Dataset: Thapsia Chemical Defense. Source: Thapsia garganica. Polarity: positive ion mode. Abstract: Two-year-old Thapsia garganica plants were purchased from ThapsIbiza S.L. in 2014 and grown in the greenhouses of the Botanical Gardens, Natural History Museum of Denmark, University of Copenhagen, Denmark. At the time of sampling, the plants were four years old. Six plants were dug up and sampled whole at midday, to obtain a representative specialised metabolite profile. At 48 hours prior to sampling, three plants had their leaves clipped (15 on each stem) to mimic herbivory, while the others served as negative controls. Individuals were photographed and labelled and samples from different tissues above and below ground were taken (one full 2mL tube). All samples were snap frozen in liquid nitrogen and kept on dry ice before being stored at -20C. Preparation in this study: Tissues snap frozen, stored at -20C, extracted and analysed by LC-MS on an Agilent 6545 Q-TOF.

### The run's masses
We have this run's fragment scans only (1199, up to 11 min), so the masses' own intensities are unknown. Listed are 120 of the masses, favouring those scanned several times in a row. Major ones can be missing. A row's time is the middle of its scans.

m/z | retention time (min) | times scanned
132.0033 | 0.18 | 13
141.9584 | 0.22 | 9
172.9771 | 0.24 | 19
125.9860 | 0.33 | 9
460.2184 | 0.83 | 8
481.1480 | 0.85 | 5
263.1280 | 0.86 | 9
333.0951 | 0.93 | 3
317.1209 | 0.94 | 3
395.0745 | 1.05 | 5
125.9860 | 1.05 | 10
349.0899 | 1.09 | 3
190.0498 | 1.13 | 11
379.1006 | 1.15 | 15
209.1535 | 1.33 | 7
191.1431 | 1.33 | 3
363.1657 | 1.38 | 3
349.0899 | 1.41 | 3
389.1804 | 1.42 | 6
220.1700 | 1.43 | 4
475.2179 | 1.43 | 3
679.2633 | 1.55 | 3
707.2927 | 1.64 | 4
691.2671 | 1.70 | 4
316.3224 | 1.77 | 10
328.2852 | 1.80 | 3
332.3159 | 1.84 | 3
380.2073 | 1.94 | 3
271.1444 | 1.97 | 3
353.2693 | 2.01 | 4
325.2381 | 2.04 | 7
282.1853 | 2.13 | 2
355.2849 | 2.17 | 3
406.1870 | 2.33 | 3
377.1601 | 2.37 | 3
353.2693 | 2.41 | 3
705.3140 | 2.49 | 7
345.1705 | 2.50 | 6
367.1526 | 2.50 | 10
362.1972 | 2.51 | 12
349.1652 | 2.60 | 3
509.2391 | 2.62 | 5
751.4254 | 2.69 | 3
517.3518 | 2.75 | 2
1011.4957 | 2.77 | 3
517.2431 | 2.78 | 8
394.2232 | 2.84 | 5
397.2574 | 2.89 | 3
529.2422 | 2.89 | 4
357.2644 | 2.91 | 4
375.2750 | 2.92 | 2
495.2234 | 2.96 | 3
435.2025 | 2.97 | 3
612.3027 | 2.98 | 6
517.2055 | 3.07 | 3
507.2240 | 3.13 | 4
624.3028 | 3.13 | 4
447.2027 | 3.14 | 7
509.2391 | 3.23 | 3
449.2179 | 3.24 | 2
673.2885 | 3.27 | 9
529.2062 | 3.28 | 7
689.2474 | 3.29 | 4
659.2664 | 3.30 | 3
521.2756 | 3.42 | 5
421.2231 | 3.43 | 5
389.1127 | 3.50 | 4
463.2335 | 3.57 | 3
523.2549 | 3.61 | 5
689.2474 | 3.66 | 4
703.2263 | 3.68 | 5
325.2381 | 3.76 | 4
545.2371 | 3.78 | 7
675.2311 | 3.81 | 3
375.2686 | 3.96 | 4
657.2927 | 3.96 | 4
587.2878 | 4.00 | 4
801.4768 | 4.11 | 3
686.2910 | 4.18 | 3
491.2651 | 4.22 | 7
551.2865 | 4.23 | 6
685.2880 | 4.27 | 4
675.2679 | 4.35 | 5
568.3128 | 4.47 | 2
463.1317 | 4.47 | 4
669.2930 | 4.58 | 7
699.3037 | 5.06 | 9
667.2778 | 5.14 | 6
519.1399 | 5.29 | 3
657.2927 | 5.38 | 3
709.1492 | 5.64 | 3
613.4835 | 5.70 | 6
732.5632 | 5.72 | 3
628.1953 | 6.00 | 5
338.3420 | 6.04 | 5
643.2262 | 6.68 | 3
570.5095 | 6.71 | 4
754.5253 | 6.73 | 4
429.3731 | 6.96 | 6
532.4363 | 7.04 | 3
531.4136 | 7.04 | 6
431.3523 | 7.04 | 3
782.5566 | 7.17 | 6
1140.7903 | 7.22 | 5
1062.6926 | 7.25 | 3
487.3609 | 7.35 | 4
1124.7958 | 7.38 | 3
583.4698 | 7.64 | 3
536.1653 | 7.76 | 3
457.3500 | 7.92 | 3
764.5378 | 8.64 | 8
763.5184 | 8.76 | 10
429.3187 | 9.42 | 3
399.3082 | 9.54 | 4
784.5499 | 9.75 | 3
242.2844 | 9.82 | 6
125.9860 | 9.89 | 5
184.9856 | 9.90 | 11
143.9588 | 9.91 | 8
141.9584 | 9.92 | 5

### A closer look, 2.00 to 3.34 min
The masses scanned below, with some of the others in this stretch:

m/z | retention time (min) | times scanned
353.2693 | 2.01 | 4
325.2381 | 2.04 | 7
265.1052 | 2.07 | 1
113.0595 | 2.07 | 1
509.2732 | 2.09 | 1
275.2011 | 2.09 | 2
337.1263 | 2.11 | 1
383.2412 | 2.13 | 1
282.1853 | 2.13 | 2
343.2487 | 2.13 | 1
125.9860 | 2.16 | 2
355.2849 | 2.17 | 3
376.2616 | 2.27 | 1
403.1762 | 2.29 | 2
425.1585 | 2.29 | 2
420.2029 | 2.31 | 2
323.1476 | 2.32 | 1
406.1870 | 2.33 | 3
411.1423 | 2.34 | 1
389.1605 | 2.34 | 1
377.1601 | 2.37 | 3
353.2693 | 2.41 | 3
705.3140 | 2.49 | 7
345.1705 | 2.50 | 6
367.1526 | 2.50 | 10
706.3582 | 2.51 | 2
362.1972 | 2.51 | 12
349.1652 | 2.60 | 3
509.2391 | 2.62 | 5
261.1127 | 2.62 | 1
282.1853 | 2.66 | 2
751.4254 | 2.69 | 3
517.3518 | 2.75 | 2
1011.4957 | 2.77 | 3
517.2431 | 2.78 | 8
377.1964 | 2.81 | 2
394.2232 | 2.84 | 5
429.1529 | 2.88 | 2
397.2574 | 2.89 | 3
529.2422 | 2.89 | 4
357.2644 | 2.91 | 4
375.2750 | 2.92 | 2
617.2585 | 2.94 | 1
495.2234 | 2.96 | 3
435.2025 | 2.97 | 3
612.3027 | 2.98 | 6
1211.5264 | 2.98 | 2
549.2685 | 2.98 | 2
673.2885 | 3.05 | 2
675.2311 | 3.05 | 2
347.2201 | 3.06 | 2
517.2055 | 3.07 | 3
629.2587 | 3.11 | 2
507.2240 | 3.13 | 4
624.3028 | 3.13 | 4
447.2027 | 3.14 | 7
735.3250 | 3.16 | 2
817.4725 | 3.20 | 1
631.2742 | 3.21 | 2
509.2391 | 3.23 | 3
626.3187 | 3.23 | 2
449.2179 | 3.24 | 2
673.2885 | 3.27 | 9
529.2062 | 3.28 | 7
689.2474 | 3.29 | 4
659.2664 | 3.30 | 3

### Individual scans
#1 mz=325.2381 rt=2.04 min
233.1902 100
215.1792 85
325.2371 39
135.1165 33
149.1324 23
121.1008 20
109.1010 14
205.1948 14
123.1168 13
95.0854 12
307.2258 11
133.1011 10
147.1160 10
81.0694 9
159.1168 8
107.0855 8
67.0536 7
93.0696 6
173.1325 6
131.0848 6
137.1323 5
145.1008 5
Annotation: Likely the lipid MG 16:3 (C19H32O4, [M+H]+).
Assigned peaks:
- 67.0536: C5H7+
- 81.0694: C6H9+
- 93.0696: C7H9+
- 95.0854: C7H11+
- 107.0855: C8H11+
- 109.1010: C8H13+
- 121.1008: C9H13+
- 123.1168: C9H15+
- 131.0848: C10H11+
- 133.1011: C10H13+
- 135.1165: C10H15+
- 137.1323: C10H17+
- 145.1008: C11H13+
- 147.1160: C11H15+
- 149.1324: C11H17+
- 159.1168: C12H15+
- 173.1325: C13H17+
- 205.1948: C15H25+
- 215.1792: C16H23+
- 233.1902: C16H25O+
- 307.2258: C19H31O3+
- 325.2371: C19H33O4+ (precursor)

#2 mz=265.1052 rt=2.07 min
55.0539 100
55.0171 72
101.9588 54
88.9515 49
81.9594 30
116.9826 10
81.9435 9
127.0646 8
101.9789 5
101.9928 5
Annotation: Tentative composition C12H18NaO5+. A better scan would help confirm this.
Assigned peaks:
- 55.0171: C3H3O+
- 55.0539: C4H7+
- 116.9826: C3HO5+

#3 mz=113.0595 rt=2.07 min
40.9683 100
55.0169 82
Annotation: Ion formula C6H9O2+; adduct and structure open. Much of the strong signal is not assigned to this ion.

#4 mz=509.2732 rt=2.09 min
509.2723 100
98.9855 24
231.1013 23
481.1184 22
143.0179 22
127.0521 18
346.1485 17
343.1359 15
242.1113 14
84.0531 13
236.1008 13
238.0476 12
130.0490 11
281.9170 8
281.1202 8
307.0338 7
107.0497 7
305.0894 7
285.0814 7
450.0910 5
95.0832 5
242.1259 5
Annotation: Tentative composition C25H42NaO9+. A better scan would help confirm this.

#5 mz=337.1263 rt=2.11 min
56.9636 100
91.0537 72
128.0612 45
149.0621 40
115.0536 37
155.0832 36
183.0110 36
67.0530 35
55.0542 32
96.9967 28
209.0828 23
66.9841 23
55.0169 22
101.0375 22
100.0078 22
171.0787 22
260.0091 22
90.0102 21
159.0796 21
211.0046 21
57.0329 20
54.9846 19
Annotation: Ion C15H22NaO7+, likely [M+Na]+ of C15H22O7; structure open. A better scan would help confirm this.
Assigned peaks:
- 55.0169: C3H3O+
- 55.0542: C4H7+
- 57.0329: C3H5O+
- 67.0530: C5H7+
- 91.0537: C7H7+
- 101.0375: C8H5+
- 115.0536: C9H7+
- 128.0612: C10H8+•
- 159.0796: C11H11O+
- 171.0787: C10H12NaO+

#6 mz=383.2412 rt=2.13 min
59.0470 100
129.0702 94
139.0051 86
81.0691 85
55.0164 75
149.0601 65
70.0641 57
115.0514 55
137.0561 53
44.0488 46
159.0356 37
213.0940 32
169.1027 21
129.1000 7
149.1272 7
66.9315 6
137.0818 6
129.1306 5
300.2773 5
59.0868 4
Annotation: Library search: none. No formula scored well. By mass alone: 149.1272 C6H17N2O2+, 129.0702 C10H9+, 81.0691 C6H9+, 70.0641 C4H8N+, 44.0488 C2H6N+. Commonly read as 70.0641 (proline immonium), though other structures fit.

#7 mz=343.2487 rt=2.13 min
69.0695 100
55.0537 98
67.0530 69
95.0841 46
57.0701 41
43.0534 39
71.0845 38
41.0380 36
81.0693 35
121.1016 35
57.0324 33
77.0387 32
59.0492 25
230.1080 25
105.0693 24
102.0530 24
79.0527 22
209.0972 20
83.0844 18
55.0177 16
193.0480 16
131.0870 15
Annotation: Ion C19H35O5+, likely [M+H]+ of C19H34O5; structure open. A better scan would help confirm this.
Assigned peaks:
- 41.0380: C3H5+
- 43.0534: C3H7+
- 55.0177: C3H3O+
- 55.0537: C4H7+
- 57.0324: C3H5O+
- 57.0701: C4H9+
- 59.0492: C3H7O+
- 67.0530: C5H7+
- 69.0695: C5H9+
- 71.0845: C5H11+
- 77.0387: C6H5+
- 81.0693: C6H9+
- 83.0844: C6H11+
- 105.0693: C8H9+
- 121.1016: C9H13+

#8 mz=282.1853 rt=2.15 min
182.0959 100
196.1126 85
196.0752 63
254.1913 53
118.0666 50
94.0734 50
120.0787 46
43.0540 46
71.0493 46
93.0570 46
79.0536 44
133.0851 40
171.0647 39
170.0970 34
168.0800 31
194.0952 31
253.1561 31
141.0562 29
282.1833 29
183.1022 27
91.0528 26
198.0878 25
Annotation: Tentative composition C19H24NO+.
Assigned peaks:
- 43.0540: C3H7+
- 71.0493: C4H7O+
- 79.0536: C6H7+
- 91.0528: C7H7+
- 93.0570: C6H7N+•
- 141.0562: C10H7N+•
- 168.0800: C12H10N+
- 170.0970: C12H12N+
- 182.0959: C13H12N+
- 194.0952: C14H12N+
- 196.0752: C13H10NO+
- 196.1126: C14H14N+
- 254.1913: C18H24N+
- 282.1833: C19H24NO+ (precursor)

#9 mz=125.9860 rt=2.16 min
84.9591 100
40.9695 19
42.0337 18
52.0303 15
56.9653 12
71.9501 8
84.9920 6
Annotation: Likely inorganic or metal-containing ion.

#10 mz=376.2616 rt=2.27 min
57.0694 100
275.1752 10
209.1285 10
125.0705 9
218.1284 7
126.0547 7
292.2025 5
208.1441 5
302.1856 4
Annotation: Likely CC(C)(C)C(=O)Nc1cc(NC(=O)C(C)(C)C)cc(NC(=O)C(C)(C)C)c1 (C21H33N3O3, [M+H]+). Likely class: Benzene and substituted derivatives.
Assigned peaks:
- 57.0694: C4H9+ from *C(C)(C)C
- 125.0705: C6H9N2O+
- 126.0547: C6H8NO2+
- 208.1441: C11H18N3O+
- 209.1285: C11H17N2O2+
- 218.1284: C12H16N3O+
- 275.1752: C16H23N2O2+ from *c1cc(NC(=O)C(C)(C)C)cc(NC(=O)C(C)(C)C)c1
- 292.2025: C16H26N3O2+ from *Nc1cc(NC(=O)C(C)(C)C)cc(NC(=O)C(C)(C)C)c1
- 302.1856: C17H24N3O2+
Structure candidates for C21H33N3O3 [M+H]+, most likely first:
- CC(C)(C)C(=O)Nc1cc(NC(=O)C(C)(C)C)cc(NC(=O)C(C)(C)C)c1: 74%
- other: 26%

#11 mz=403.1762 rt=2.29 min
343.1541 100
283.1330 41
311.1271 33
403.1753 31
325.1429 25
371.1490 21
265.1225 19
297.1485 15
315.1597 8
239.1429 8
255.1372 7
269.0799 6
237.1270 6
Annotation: Tentative composition C22H27O7+.
Assigned peaks:
- 237.1270: C17H17O+
- 239.1429: C17H19O+
- 255.1372: C17H19O2+
- 265.1225: C18H17O2+
- 269.0799: C16H13O4+
- 283.1330: C18H19O3+
- 297.1485: C19H21O3+
- 311.1271: C19H19O4+
- 315.1597: C19H23O4+
- 325.1429: C20H21O4+
- 343.1541: C20H23O5+
- 371.1490: C21H23O6+
- 403.1753: C22H27O7+ (precursor)
Structure candidates for C22H26O7 [M+H]+, most likely first:
- C=C1CC23CC1CCC2C12OC(=O)C(C)(C4OC4C1OC(C)=O)C2C3C(=O)OC: 20%
- COC(=O)C1C2C3(CCC(OC(C)=O)C2(C)C(=O)O3)C2CCC3=C(C)C(=O)C12C3: 9%
- C=C1CC23CC1(OC(C)=O)CCC2C12CCC(=O)C(C)(C(=O)O1)C2C3C(=O)OC: 4%
- other: 67%

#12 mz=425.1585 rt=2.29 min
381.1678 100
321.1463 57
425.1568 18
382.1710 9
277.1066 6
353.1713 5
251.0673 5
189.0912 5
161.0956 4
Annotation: Tentative composition C22H26NaO7+. A better scan would help confirm this.
Assigned peaks:
- 161.0956: C11H13O+
- 189.0912: C12H13O2+
- 251.0673: C14H12NaO3+
- 277.1066: C15H17O5+
- 381.1678: C21H26NaO5+
- 425.1568: C22H26NaO7+ (precursor)

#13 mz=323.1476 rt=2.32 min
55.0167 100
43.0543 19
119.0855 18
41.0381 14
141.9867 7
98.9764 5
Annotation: Tentative composition C15H24NaO6+. A better scan would help confirm this.
Assigned peaks:
- 41.0381: C3H5+
- 43.0543: C3H7+
- 55.0167: C3H3O+
- 119.0855: C9H11+
Structure candidates for C15H24O6 [M+Na]+, most likely first:
- 2-[2-(2-prop-2-enoyloxypropoxy)propoxy]propyl prop-2-enoate, C=CC(=O)OCC(C)OCC(C)OCC(C)OC(=O)C=C: 22%
- C=CC(=O)OC(C)COCC(C)OCC(C)OC(=O)C=C: 4%
- C=CC(=O)OCCOCC(C)(C)COCCOC(=O)C=C: 3%
- other: 71%

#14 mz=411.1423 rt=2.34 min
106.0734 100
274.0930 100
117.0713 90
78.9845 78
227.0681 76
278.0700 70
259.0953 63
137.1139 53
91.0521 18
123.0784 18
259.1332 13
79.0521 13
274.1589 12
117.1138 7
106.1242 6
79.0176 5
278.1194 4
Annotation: Tentative composition C21H24NaO7+. A better scan would help confirm this.

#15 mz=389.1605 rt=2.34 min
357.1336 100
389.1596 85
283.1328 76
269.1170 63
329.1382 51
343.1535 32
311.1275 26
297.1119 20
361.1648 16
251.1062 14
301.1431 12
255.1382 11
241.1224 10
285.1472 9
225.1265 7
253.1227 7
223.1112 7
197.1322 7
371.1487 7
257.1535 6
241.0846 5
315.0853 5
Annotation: Tentative composition C21H25O7+. A better scan would help confirm this.
Assigned peaks:
- 197.1322: C15H17+
- 223.1112: C16H15O+
- 225.1265: C16H17O+
- 241.0846: C15H13O3+
- 241.1224: C16H17O2+
- 251.1062: C17H15O2+
- 253.1227: C17H17O2+
- 255.1382: C17H19O2+
- 257.1535: C17H21O2+
- 269.1170: C17H17O3+
- 283.1328: C18H19O3+
- 285.1472: C18H21O3+
- 297.1119: C18H17O4+
- 301.1431: C18H21O4+
- 311.1275: C19H19O4+
- 315.0853: C17H15O6+
- 329.1382: C19H21O5+
- 343.1535: C20H23O5+
- 357.1336: C20H21O6+
- 361.1648: C20H25O6+
- 371.1487: C21H23O6+
- 389.1596: C21H25O7+ (precursor)

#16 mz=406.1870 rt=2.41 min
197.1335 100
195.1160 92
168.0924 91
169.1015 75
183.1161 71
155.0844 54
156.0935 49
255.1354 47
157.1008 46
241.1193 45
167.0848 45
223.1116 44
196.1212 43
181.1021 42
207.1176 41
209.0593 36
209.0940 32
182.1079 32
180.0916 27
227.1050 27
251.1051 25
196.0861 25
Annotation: Probably not a sample metabolite as such: calcium adduct ion, CaC17H34O8+.

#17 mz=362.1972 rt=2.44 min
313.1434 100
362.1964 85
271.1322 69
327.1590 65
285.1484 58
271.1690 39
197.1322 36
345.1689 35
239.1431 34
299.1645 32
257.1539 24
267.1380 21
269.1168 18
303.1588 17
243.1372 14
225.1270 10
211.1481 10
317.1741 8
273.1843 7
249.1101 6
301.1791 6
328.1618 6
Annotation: Probably not a sample metabolite as such: calcium adduct ion, CaC16H34O6+.

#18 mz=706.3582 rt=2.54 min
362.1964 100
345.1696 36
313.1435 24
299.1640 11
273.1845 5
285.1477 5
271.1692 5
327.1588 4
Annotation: Ion C40H52NO10+, likely [2M+NH4]+ of C20H24O5; structure open. This ion alone may not settle the call.
Assigned peaks:
- 271.1692: C18H23O2+
- 273.1845: C18H25O2+
- 285.1477: C18H21O3+
- 299.1640: C19H23O3+
- 313.1435: C19H21O4+
- 327.1588: C20H23O4+
- 345.1696: C20H25O5+
- 362.1964: C20H28NO5+

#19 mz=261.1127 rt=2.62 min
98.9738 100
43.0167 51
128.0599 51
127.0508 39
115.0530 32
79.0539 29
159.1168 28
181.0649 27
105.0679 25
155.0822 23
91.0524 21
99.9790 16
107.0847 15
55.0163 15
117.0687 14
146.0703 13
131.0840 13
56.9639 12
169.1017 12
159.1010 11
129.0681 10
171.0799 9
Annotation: Tentative composition C15H17O4+. Possibly formed in the source. Much of the strong signal is not assigned to this ion.

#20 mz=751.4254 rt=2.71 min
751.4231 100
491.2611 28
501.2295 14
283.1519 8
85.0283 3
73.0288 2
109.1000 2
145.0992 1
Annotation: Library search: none. No formula scored well. By mass alone: 85.0283 C4H5O2+, 73.0288 C3H5O2+.

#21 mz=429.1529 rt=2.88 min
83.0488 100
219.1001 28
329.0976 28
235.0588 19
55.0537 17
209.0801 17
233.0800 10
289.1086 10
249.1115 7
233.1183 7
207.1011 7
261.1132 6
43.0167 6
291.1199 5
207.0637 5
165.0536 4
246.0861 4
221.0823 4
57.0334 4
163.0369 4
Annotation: Ion C21H26NaO8+, likely [M+Na]+ of C21H26O8; structure open.
Assigned peaks:
- 43.0167: C2H3O+
- 55.0537: C4H7+
- 57.0334: C3H5O+
- 83.0488: C5H7O+
- 163.0369: C7H8NaO3+
- 165.0536: C9H9O3+
- 207.1011: C12H15O3+
- 209.0801: C11H13O4+
- 233.0800: C13H13O4+
- 233.1183: C14H17O3+
- 249.1115: C14H17O4+
- 261.1132: C15H17O4+
- 329.0976: C16H18NaO6+

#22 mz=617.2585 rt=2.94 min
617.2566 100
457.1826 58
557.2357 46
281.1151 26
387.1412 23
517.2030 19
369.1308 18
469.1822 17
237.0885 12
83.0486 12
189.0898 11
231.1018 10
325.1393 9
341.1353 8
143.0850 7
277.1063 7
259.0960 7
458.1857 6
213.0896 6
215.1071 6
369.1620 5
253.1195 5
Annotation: Likely CC=C(C)C(=O)OC1C(C)=C2C(C1OC(=O)CCC)C(C)(OC(C)=O)CC(OC(=O)CCC)C1(O)C2OC(=O)C1(C)O (C30H42O12, [M+Na]+).
Assigned peaks:
- 83.0486: C5H7O+ from *C(=O)C(C)=CC
- 143.0850: C11H11+
- 189.0898: C12H13O2+
- 215.1071: C14H15O2+
- 231.1018: C14H15O3+
- 237.0885: C14H14NaO2+
- 253.1195: C15H18NaO2+
- 259.0960: C15H15O4+
- 277.1063: C15H17O5+
- 325.1393: C18H22NaO4+
- 469.1822: C24H30NaO8+
- 617.2566: C30H42NaO12+ (precursor)
Structure candidates for C30H42O12 [M+Na]+, most likely first:
- CC=C(C)C(=O)OC1C(C)=C2C(C1OC(=O)CCC)C(C)(OC(C)=O)CC(OC(=O)CCC)C1(O)C2OC(=O)C1(C)O: 71%
- other: 29%

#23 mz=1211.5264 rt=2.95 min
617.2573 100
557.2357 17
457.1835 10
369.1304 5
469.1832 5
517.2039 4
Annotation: Appears at about the same time as scan 22, and the two masses fit one molecule, C30H42O12, as [M+Na]+ there and [2M+Na]+ here. The ion is then C60H84NaO24+.

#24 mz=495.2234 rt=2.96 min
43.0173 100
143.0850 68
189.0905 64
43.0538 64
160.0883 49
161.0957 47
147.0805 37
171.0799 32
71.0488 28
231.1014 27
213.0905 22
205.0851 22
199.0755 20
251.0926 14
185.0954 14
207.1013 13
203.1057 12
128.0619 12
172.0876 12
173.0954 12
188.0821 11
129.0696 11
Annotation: Tentative composition C25H35O10+.
Assigned peaks:
- 43.0173: C2H3O+
- 43.0538: C3H7+
- 71.0488: C4H7O+
- 128.0619: C10H8+•
- 129.0696: C10H9+
- 143.0850: C11H11+
- 147.0805: C10H11O+
- 160.0883: C11H12O+•
- 161.0957: C11H13O+
- 171.0799: C12H11O+
- 172.0876: C12H12O+•
- 173.0954: C12H13O+
- 185.0954: C13H13O+
- 188.0821: C12H12O2+•
- 189.0905: C12H13O2+
- 199.0755: C13H11O2+
- 203.1057: C13H15O2+
- 205.0851: C12H13O3+
- 207.1013: C12H15O3+
- 213.0905: C14H13O2+
- 231.1014: C14H15O3+
- 251.0926: C13H15O5+

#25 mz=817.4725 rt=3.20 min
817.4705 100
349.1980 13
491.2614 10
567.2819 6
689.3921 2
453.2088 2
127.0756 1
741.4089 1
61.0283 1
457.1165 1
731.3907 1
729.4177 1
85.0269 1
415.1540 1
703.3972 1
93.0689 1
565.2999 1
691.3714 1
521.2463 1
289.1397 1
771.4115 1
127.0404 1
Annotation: Tentative composition C43H70NaO13+. A better scan would help confirm this.
Assigned peaks:
- 61.0283: C2H5O2+
- 85.0269: C2H6NaO2+
- 93.0689: C7H9+
- 127.0756: C7H11O2+
- 289.1397: C15H22NaO4+
- 567.2819: C29H43O11+
- 689.3921: C38H57O11+
- 691.3714: C37H55O12+
- 703.3972: C37H60NaO11+
- 731.3907: C38H60NaO12+
- 817.4705: C43H70NaO13+ (precursor)
Structure candidates for C43H70O13 [M+Na]+, most likely first:
- CCOC1(C(=O)C(C)C)CC(C)C2C(CC3(C)C4CC(O)C5C(C)(C)C(OC6OCC(O)C(O)C6OC6OC(C)C(O)C(O)C6O)CCC56CC46CCC23C)O1: 10%
- COC(=O)C1OC(OC2C(OC3CCC4(C)C(CCC5(C)C4CC=C4C6CC(C)(CO)CCC6(C)CCC45C)C3(C)C)OC(CO)C(O)C2O)C(O)C(O)C1O: 6%
- other: 84%

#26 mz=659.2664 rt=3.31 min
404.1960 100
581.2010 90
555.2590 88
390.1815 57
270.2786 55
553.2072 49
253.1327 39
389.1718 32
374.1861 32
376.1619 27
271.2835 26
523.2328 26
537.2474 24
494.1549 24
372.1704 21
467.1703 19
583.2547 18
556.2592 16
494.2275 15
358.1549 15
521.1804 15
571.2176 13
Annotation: Ion C35H39N4O9+, likely [M+H]+ of C35H38N4O9; structure open. A better scan would help confirm this.
Assigned peaks:
- 253.1327: C16H17N2O+
- 358.1549: C22H20N3O2+
- 372.1704: C23H22N3O2+
- 374.1861: C23H24N3O2+
- 404.1960: C24H26N3O3+
- 494.1549: C25H24N3O8+
- 494.2275: C27H32N3O6+
- 521.1804: C29H29O9+
- 553.2072: C31H29N4O6+
- 556.2592: C33H36N2O6+•
- 571.2176: C31H31N4O7+
- 581.2010: C32H29N4O7+
- 583.2547: C33H35N4O6+

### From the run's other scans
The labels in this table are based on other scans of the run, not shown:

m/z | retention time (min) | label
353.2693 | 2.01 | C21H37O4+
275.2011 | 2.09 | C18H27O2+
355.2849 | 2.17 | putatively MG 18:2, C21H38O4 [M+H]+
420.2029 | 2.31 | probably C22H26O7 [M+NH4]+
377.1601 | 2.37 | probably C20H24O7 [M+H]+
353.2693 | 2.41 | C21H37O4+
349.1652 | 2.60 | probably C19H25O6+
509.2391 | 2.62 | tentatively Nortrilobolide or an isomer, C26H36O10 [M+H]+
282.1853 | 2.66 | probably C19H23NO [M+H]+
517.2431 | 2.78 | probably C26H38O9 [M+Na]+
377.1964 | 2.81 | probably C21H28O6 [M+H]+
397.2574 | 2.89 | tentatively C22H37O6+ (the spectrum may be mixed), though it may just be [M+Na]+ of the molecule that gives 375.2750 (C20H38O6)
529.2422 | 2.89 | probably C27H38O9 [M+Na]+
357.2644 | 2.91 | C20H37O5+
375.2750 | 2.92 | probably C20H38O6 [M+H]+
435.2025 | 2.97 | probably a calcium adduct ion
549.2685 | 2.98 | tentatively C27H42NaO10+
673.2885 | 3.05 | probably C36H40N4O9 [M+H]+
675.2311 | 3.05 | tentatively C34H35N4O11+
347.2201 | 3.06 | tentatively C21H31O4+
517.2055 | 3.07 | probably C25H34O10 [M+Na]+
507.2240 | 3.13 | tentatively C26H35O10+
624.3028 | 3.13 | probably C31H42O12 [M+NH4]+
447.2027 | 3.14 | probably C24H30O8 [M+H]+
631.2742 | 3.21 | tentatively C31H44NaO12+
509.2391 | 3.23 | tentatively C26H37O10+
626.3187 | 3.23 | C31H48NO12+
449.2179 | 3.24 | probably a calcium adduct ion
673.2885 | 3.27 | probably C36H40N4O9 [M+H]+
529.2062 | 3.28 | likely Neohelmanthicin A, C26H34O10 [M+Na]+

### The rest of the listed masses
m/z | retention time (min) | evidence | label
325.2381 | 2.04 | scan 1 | likely MG 16:3, C19H32O4 [M+H]+
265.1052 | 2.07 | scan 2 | tentatively C12H18NaO5+
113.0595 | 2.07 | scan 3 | probably C6H9O2+ (the spectrum may be mixed)
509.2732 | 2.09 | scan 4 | tentatively C25H42NaO9+
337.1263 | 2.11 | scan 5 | probably C15H22O7 [M+Na]+
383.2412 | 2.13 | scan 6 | unknown
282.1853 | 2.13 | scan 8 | tentatively C19H24NO+
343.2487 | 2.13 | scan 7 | probably C19H34O5 [M+H]+
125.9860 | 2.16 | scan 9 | probably an inorganic or metal-containing ion
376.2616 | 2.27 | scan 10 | likely CC(C)(C)C(=O)Nc1cc(NC(=O)C(C)(C)C)cc(NC(=O)C(C)(C)C)c1, C21H33N3O3 [M+H]+, usually a lab contaminant
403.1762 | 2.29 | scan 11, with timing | probably [M+H]+ of the molecule that gives 420.2029 (C22H26O7)
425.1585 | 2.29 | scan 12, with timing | probably [M+Na]+ of the molecule that gives 420.2029 (C22H26O7)
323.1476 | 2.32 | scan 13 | tentatively C15H24NaO6+
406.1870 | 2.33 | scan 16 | probably a calcium adduct ion
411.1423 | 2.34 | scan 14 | tentatively C21H24NaO7+
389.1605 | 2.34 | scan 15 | tentatively C21H25O7+
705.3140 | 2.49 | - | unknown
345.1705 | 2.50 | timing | probably [M+H]+ of the molecule that gives 706.3582 (C20H24O5)
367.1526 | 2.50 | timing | probably [M+Na]+ of the molecule that gives 706.3582 (C20H24O5)
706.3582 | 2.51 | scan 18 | probably C20H24O5 [2M+NH4]+
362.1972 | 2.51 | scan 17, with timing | probably [M+NH4]+ of the molecule that gives 706.3582 (C20H24O5)
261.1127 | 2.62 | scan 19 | tentatively C15H17O4+ (the spectrum may be mixed)
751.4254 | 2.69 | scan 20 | unknown
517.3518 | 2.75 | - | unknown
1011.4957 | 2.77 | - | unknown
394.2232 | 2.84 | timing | probably [M+NH4]+ of the molecule that gives 377.1964 (C21H28O6)
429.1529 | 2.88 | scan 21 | probably C21H26O8 [M+Na]+
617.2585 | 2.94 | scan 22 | likely CC=C(C)C(=O)OC1C(C)=C2C(C1OC(=O)CCC)C(C)(OC(C)=O)CC(OC(=O)CCC)C1(O)C2OC(=O)C1(C)O, C30H42O12 [M+Na]+
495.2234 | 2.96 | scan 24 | tentatively C25H35O10+
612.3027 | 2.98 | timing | probably [M+NH4]+ of the molecule that gives 617.2585 (C30H42O12)
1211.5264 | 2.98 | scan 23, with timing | probably [2M+Na]+ of the molecule that gives 617.2585 (C30H42O12)
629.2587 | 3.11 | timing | probably [M+Na]+ of the molecule that gives 624.3028 (C31H42O12)
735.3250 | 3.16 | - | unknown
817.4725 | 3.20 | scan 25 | tentatively C43H70NaO13+
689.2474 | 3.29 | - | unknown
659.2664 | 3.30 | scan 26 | probably C35H38N4O9 [M+H]+

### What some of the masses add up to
- At 2.31 min, 3 masses probably come from one molecule, C22H26O7: 420.2029 [M+NH4]+, 403.1762 [M+H]+ and 425.1585 [M+Na]+.
- At 2.51 min, 4 masses probably come from one molecule, C20H24O5: 706.3582 [2M+NH4]+, 345.1705 [M+H]+, 367.1526 [M+Na]+ and 362.1972 [M+NH4]+.
- At 2.81 min, 2 masses probably come from one molecule, C21H28O6: 377.1964 [M+H]+ and 394.2232 [M+NH4]+.
- At 2.94 min, 3 masses probably come from one molecule, likely CC=C(C)C(=O)OC1C(C)=C2C(C1OC(=O)CCC)C(C)(OC(C)=O)CC(OC(=O)CCC)C1(O)C2OC(=O)C1(C)O (C30H42O12): 617.2585 [M+Na]+, 612.3027 [M+NH4]+ and 1211.5264 [2M+Na]+.
- At 3.13 min, 2 masses probably come from one molecule, C31H42O12: 624.3028 [M+NH4]+ and 629.2587 [M+Na]+.